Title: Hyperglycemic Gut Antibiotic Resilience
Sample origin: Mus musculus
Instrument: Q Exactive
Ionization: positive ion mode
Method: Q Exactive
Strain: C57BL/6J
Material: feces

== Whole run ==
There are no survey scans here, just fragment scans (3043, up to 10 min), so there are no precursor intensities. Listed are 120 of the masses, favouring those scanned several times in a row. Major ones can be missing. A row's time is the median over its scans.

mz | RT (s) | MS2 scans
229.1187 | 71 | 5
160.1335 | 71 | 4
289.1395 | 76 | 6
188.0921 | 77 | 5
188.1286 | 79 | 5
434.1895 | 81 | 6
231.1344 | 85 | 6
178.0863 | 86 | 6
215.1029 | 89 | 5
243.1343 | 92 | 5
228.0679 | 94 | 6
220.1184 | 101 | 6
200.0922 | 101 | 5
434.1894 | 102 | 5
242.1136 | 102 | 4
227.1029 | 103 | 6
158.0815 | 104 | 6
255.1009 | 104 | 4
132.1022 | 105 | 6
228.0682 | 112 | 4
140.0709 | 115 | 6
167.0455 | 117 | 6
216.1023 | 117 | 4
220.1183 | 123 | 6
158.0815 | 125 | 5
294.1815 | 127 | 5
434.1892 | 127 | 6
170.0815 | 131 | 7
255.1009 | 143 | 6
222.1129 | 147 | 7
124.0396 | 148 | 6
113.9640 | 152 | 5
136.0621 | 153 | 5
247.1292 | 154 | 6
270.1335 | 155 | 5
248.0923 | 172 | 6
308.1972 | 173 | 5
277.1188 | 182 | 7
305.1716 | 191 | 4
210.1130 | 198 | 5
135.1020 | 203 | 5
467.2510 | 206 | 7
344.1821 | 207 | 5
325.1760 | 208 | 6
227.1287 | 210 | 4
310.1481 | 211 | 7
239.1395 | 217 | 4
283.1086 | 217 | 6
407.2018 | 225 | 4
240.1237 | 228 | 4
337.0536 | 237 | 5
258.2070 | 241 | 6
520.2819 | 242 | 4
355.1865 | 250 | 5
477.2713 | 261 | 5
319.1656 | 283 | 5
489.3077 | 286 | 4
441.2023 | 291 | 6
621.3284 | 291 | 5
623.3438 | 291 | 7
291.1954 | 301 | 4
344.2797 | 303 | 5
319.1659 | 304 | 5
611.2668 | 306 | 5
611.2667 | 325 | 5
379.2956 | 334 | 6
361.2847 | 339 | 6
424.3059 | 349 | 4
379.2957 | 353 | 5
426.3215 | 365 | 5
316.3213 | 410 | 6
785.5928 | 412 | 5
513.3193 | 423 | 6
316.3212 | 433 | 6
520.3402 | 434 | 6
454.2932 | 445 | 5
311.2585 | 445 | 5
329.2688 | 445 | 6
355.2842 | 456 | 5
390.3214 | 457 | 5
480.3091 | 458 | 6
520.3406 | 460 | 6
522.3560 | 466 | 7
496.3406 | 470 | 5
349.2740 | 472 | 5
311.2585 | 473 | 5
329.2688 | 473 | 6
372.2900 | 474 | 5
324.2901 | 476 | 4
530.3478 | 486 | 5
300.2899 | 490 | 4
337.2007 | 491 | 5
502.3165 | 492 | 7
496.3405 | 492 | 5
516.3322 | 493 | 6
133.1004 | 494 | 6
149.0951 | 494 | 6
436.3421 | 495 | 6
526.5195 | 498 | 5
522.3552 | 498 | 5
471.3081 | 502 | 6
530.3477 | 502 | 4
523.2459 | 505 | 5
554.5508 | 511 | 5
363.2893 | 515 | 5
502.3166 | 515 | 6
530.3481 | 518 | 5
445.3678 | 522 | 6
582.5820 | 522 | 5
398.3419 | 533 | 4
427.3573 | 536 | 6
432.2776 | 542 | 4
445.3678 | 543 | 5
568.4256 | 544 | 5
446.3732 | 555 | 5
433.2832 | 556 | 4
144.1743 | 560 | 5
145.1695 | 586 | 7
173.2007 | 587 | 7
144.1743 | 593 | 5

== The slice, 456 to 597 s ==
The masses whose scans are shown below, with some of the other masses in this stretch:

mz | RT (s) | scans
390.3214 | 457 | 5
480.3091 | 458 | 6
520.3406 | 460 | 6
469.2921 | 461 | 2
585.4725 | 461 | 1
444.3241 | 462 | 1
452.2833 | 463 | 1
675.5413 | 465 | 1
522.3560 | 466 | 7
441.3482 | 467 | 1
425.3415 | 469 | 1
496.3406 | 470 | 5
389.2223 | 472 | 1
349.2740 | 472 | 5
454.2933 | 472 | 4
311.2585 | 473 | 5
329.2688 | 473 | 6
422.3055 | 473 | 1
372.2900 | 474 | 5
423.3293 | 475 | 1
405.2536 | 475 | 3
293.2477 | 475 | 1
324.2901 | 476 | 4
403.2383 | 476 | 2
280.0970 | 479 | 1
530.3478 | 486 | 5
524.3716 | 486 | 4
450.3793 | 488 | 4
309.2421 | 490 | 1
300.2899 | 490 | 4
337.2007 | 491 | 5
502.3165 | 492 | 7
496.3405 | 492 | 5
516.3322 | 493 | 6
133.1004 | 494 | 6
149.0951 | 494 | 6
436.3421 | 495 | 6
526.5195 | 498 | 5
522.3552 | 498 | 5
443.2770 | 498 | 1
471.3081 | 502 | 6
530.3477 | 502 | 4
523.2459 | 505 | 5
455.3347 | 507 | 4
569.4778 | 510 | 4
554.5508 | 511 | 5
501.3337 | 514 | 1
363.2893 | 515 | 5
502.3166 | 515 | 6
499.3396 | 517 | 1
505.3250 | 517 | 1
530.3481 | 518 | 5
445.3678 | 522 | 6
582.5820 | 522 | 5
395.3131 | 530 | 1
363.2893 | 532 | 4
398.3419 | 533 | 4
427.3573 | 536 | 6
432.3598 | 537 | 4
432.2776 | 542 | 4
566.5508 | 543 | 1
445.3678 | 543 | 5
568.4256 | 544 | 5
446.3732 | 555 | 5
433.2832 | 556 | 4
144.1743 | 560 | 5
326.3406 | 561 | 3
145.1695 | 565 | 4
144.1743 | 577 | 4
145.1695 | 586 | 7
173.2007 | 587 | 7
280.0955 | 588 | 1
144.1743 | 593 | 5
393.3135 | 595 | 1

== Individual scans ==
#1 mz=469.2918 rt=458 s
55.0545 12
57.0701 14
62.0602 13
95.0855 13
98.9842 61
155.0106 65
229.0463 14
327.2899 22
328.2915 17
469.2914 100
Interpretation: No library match. Formula: undetermined. Small ions: 95.0855 C7H11+, 62.0602 C2H8NO+, 57.0701 C4H9+, 55.0545 C4H7+.

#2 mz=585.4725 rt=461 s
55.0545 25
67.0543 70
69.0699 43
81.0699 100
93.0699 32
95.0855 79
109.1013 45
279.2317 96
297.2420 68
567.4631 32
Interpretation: Ion formula probably C34H65O7+.
Peaks:
- 567.4631 C34H63O6+ loss of H2O
- 297.2420 C18H33O3+
- 279.2317 C18H31O2+
- 109.1013 C8H13+
- 95.0855 C7H11+
- 93.0699 C7H9+
- 81.0699 C6H9+
- 69.0699 C5H9+
- 67.0543 C5H7+
- 55.0545 C4H7+

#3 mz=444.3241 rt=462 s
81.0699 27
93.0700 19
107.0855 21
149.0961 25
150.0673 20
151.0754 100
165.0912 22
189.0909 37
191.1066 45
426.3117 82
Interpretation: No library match. Candidate ion formulas, none certain: C24H47NO4P+, score 0.64; C26H42N3O3+, score 0.15. If right, neutral C24H46NO4P, [M+H]+. Under C24H47NO4P+: fragment formulas: 426.3117 C24H45NO3P+, 149.0961 C10H13O+, 107.0855 C8H11+, 93.0700 C7H9+, 81.0699 C6H9+. Precursor loses H2O to 426.3117.

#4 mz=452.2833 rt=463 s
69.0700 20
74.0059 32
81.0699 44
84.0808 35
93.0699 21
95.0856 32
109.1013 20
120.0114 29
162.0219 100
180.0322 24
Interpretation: [M+H]+ of C25H41NO4S; best candidate, uncertain: CC(=O)NC(CS(=O)CC=C(C)CCC=C(C)CCC=C(C)CCC=C(C)C)C(=O)O. Confidence 0.52.
Peaks:
- 180.0322 C5H10NO4S+
- 162.0219 C5H8NO3S+
- 120.0114 C3H6NO2S+
- 109.1013 C8H13+
- 95.0856 C7H11+
- 93.0699 C7H9+
- 84.0808 C5H10N+
- 81.0699 C6H9+
- 74.0059 C2H4NS+
- 69.0700 C5H9+
Chance of each structure for C25H41NO4S [M+H]+:
- CC(=O)NC(CS(=O)CC=C(C)CCC=C(C)CCC=C(C)CCC=C(C)C)C(=O)O (0.52)
- other (0.48)

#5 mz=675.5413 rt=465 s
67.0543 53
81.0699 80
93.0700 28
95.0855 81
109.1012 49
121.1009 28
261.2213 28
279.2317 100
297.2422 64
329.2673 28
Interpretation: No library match. Candidate ion formulas, none certain: C38H75O9+, score 0.83. If right, neutral C38H74O9, [M+H]+. Under C38H75O9+: assigned ions: 329.2673 C19H37O4+, 297.2422 C18H33O3+, 279.2317 C18H31O2+, 261.2213 C18H29O+, 121.1009 C9H13+, 109.1012 C8H13+, 95.0855 C7H11+, 93.0700 C7H9+, 81.0699 C6H9+, 67.0543 C5H7+.

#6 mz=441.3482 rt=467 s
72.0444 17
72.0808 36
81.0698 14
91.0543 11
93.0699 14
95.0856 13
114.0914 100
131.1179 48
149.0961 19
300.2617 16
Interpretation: Likely formula C28H44N2O2 ([M+H]+, ion C28H45N2O2+). Confidence 0.77.
Peaks:
- 149.0961 C10H13O+
- 131.1179 C6H15N2O+
- 114.0914 C6H12NO+
- 95.0856 C7H11+
- 93.0699 C7H9+
- 91.0543 C7H7+
- 81.0698 C6H9+
- 72.0808 C4H10N+
- 72.0444 C3H6NO+

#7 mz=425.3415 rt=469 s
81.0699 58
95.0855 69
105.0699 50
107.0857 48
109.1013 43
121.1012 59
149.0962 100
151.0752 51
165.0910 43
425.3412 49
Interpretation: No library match. Formula: undetermined. Small ions: 149.0962 C10H13O+, 121.1012 C9H13+, 109.1013 C8H13+, 107.0857 C8H11+, 105.0699 C8H9+, 95.0855 C7H11+, 81.0699 C6H9+.

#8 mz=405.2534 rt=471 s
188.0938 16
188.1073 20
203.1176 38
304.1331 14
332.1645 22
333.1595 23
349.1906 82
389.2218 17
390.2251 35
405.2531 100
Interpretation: Ion formula probably C26H33N2O2+. Confidence 0.64.
Peaks:
- 405.2531 C26H33N2O2+ precursor
- 389.2218 C25H29N2O2+ loss of CH4
- 349.1906 C22H25N2O2+ loss of C4H8
- 333.1595 C21H21N2O2+ loss of C5H12
- 332.1645 C22H22NO2+ loss of C4H11N
- 304.1331 C20H18NO2+ loss of C6H15N
- 203.1176 C12H15N2O+
- 188.1073 C12H14NO+
- 188.0938 C11H12N2O+•
Chance of each structure for C26H32N2O2 [M+H]+:
- CCOc1ccc2c(c1)C(C)=CC(C)(C)N2c1cc(O)cc2c1NC(C)(C)C=C2C (0.17)
- other (0.83)

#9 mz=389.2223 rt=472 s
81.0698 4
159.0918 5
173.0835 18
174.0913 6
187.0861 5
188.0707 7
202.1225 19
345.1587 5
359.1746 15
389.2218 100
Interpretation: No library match. Candidate ion formulas, none certain: C25H29N2O2+, score 0.76. If right, neutral C25H28N2O2, [M+H]+. Under C25H29N2O2+: peaks explained: 359.1746 C23H23N2O2+, 345.1587 C22H21N2O2+, 202.1225 C13H16NO+, 188.0707 C11H10NO2+, 187.0861 C11H11N2O+, 174.0913 C11H12NO+, 159.0918 C10H11N2+, 81.0698 C6H9+.

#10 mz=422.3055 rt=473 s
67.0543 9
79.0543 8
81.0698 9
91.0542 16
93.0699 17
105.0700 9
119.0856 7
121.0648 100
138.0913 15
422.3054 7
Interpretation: Likely formula C28H39NO2 ([M+H]+, ion C28H40NO2+). Confidence 0.84.
Peaks:
- 422.3054 C28H40NO2+ precursor
- 138.0913 C8H12NO+
- 121.0648 C8H9O+
- 119.0856 C9H11+
- 105.0700 C8H9+
- 93.0699 C7H9+
- 91.0542 C7H7+
- 81.0698 C6H9+
- 79.0543 C6H7+
- 67.0543 C5H7+

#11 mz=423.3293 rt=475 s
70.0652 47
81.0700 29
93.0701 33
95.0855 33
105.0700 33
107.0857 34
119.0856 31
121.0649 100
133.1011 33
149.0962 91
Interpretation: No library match. Formula: undetermined. Small ions: 149.0962 C10H13O+, 133.1011 C10H13+, 121.0649 C8H9O+, 119.0856 C9H11+, 107.0857 C8H11+, 105.0700 C8H9+, 95.0855 C7H11+, 93.0701 C7H9+, 81.0700 C6H9+, 70.0652 C4H8N+. Commonly read as 70.0652 (proline immonium), though other structures fit.

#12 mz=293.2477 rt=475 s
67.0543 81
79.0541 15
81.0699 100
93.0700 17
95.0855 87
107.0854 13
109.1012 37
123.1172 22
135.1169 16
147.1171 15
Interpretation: A weak lead: FA 18:3 methyl ester, C19H32O2, [M+H]+. Confidence 0.58.
Peaks:
- 147.1171 C11H15+ loss of C8H18O2
- 135.1169 C10H15+ loss of C9H18O2
- 123.1172 C9H15+ loss of C10H18O2
- 109.1012 C8H13+ loss of C11H20O2
- 107.0854 C8H11+ loss of C11H22O2
- 95.0855 C7H11+ loss of C12H22O2
- 93.0700 C7H9+
- 81.0699 C6H9+
- 79.0541 C6H7+
- 67.0543 C5H7+

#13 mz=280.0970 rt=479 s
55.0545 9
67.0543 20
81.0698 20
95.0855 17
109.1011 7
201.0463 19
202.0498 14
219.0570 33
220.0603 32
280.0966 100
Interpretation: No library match. Formula: undetermined. Precursor loses C6H6 to 202.0498. Small ions: 95.0855 C7H11+, 81.0698 C6H9+, 67.0543 C5H7+, 55.0545 C4H7+.

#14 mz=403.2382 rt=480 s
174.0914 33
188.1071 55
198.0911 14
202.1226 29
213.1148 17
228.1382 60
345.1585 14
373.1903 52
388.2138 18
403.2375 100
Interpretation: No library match. Candidate ion formulas, none certain: C26H31N2O2+, score 0.84. If right, neutral C26H30N2O2, [M+H]+. Under C26H31N2O2+: fragment formulas: 373.1903 C24H25N2O2+, 345.1585 C22H21N2O2+, 228.1382 C15H18NO+, 202.1226 C13H16NO+, 198.0911 C13H12NO+, 188.1071 C12H14NO+, 174.0914 C11H12NO+.

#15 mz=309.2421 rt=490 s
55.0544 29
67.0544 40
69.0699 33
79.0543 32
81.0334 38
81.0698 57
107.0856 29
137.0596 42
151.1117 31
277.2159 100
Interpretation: A weak lead: FA 18:3;O methyl ester, C19H32O3, [M+H]+. Confidence 0.62.
Peaks:
- 277.2159 C18H29O2+ loss of CH4O
- 151.1117 C10H15O+ loss of C9H18O2
- 137.0596 C8H9O2+ loss of C11H24O
- 107.0856 C8H11+
- 81.0698 C6H9+
- 81.0334 C5H5O+
- 79.0543 C6H7+
- 69.0699 C5H9+
- 67.0544 C5H7+
- 55.0544 C4H7+

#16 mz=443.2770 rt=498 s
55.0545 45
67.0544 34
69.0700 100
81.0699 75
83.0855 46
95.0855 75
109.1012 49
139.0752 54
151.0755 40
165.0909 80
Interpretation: Ion formula probably C25H40NaO5+. Confidence 0.59.
Peaks:
- 165.0909 C10H13O2+
- 151.0755 C9H11O2+
- 139.0752 C8H11O2+
- 109.1012 C8H13+
- 95.0855 C7H11+
- 83.0855 C6H11+
- 81.0699 C6H9+
- 69.0700 C5H9+
- 67.0544 C5H7+
- 55.0545 C4H7+

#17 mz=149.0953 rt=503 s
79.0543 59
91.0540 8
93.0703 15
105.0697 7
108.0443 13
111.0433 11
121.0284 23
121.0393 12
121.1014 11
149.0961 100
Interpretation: Likely formula C10H12O ([M+H]+, ion C10H13O+). Confidence 0.82.
Peaks:
- 149.0961 C10H13O+ precursor
- 121.1014 C9H13+ loss of CO
- 105.0697 C8H9+ loss of C2H4O
- 93.0703 C7H9+ loss of C3H4O
- 91.0540 C7H7+ loss of C3H6O
- 79.0543 C6H7+ loss of C4H6O
Chance of each structure for C10H12O [M+H]+:
- Cuminaldehyde, CC(C)c1ccc(C=O)cc1 (0.22)
- 2-(2-methylcyclopenta-1,4-dien-1-yl)but-2-enal, CC=C(C=O)C1=C(C)CC=C1 (0.03)
- other (0.75)

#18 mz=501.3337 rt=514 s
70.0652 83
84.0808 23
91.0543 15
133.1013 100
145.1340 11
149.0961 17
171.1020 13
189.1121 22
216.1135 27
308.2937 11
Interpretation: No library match. Candidate ion formulas, none certain: C29H45N2O5+, score 0.24; C26H49N2O5S+, score 0.08. Small ions: 171.1020 C9H15O3+, 149.0961 C10H13O+, 145.1340 C7H17N2O+, 133.1013 C10H13+, 91.0543 C7H7+, 84.0808 C5H10N+, 70.0652 C4H8N+. Commonly read as 91.0543 (benzyl or tropylium), 84.0808 (lysine or pipecolate immonium), 70.0652 (proline immonium), though other structures fit.

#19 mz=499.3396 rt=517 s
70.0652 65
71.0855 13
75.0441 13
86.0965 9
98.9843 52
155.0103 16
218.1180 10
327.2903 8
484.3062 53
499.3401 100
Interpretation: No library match. Formula: undetermined. Small ions: 86.0965 C5H12N+, 75.0441 C3H7O2+, 71.0855 C5H11+, 70.0652 C4H8N+. Commonly read as 70.0652 (proline immonium), though other structures fit.

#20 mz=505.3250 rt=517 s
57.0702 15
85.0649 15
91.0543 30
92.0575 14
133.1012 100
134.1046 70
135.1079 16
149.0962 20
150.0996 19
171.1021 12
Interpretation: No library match. Formula: undetermined. Small ions: 171.1021 C9H15O3+, 149.0962 C10H13O+, 133.1012 C10H13+, 91.0543 C7H7+, 85.0649 C5H9O+, 57.0702 C4H9+. Commonly read as 91.0543 (benzyl or tropylium), though other structures fit.

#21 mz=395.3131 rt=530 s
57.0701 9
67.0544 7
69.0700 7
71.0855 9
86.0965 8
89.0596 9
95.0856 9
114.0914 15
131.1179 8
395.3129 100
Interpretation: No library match. Formula: undetermined. Small ions: 131.1179 C6H15N2O+, 114.0914 C6H12NO+, 95.0856 C7H11+, 89.0596 C4H9O2+, 86.0965 C5H12N+, 71.0855 C5H11+, 69.0700 C5H9+, 67.0544 C5H7+, 57.0701 C4H9+. Commonly read as 89.0596 (polyethylene glycol unit), 86.0965 (leucine or isoleucine immonium), though other structures fit.

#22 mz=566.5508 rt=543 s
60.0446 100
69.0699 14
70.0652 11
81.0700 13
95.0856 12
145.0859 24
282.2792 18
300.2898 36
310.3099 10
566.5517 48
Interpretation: A weak lead: Cer 36:0;O3, C36H73NO4, [M+H-H2O]+. Confidence 0.65.
Peaks:
- 566.5517 C36H72NO3+ precursor
- 310.3099 C20H40NO+
- 300.2898 C18H38NO2+
- 282.2792 C18H36NO+
- 145.0859 C7H13O3+
- 95.0856 C7H11+
- 81.0700 C6H9+
- 70.0652 C4H8N+
- 69.0699 C5H9+
- 60.0446 C2H6NO+

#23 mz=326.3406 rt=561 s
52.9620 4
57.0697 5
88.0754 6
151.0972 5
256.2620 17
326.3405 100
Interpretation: Ion formula probably C21H44NO+.

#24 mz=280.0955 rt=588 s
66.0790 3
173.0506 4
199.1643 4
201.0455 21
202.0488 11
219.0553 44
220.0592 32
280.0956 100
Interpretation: Reads as calcium adduct ion (CaC11H18N3O3+). Confidence 0.67.

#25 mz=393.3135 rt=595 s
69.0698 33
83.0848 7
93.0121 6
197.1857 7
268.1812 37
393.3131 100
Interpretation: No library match. Candidate ion formulas, none certain: C28H41O+, score 0.45. Small ions: 83.0848 C6H11+, 69.0698 C5H9+.

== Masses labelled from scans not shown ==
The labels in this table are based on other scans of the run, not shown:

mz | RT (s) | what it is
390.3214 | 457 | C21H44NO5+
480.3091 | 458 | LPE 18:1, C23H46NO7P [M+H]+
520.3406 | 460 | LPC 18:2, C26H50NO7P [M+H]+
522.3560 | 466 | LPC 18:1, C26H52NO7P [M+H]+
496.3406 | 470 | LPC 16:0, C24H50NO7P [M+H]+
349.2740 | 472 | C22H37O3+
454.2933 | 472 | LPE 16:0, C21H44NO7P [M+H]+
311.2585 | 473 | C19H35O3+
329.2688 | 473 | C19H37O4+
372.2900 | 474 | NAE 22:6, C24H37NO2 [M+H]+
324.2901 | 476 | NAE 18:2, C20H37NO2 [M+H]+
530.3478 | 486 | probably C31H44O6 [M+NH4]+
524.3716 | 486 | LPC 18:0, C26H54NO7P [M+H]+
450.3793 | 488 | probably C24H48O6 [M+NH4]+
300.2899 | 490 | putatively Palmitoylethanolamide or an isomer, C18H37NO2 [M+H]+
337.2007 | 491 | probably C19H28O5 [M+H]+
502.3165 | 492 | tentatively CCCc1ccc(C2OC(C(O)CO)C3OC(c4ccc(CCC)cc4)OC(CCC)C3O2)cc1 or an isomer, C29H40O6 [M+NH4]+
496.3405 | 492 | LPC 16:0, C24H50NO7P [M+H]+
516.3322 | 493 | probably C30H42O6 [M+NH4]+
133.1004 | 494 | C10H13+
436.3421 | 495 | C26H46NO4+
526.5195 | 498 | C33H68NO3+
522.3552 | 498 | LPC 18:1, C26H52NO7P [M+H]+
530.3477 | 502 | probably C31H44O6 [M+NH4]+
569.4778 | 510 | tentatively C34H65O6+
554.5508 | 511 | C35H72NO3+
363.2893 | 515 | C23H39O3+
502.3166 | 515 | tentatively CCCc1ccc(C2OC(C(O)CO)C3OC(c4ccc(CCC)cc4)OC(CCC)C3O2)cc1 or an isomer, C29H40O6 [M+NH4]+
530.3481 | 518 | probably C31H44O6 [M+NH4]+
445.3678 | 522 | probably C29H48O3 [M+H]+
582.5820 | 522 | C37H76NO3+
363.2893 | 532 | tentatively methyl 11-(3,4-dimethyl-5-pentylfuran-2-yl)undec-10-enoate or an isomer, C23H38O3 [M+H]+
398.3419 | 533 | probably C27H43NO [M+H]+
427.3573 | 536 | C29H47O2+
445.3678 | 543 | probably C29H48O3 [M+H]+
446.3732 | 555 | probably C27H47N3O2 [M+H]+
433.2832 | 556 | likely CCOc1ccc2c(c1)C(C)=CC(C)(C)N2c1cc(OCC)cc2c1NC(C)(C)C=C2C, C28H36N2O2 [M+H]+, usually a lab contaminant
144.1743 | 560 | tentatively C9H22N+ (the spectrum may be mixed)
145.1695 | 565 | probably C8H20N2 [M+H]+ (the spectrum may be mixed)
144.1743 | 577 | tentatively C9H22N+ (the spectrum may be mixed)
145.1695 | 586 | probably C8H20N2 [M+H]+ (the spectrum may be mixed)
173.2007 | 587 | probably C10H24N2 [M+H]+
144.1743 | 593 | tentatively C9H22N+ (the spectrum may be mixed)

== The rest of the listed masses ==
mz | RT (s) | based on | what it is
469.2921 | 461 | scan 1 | unassigned
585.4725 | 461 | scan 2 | tentatively C34H65O7+
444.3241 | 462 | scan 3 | unassigned
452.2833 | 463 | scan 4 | tentatively CC(=O)NC(CS(=O)CC=C(C)CCC=C(C)CCC=C(C)CCC=C(C)C)C(=O)O, C25H41NO4S [M+H]+
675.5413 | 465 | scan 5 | unassigned
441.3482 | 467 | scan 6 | probably C28H44N2O2 [M+H]+
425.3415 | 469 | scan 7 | unassigned
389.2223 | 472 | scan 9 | unassigned
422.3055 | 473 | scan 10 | probably C28H39NO2 [M+H]+
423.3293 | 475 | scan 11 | unassigned
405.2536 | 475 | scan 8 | tentatively C26H33N2O2+
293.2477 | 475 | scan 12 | tentatively FA 18:3 methyl ester, C19H32O2 [M+H]+
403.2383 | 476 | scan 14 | unassigned
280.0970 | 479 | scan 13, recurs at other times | unassigned (perhaps background, or a peak's tail)
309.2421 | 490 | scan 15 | tentatively FA 18:3;O methyl ester, C19H32O3 [M+H]+
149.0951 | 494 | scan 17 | probably C10H12O [M+H]+
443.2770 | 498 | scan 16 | tentatively C25H40NaO5+
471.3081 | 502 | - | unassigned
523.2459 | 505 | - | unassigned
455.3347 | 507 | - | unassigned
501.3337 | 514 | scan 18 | unassigned
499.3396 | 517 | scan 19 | unassigned
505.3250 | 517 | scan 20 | unassigned
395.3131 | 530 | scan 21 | unassigned
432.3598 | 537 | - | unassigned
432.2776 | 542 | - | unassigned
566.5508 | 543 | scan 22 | tentatively Cer 36:0;O3, C36H73NO4 [M+H-H2O]+
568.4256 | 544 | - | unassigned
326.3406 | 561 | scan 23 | tentatively C21H44NO+
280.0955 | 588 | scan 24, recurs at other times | probably a calcium adduct ion (perhaps background, or a peak's tail)
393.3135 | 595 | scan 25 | unassigned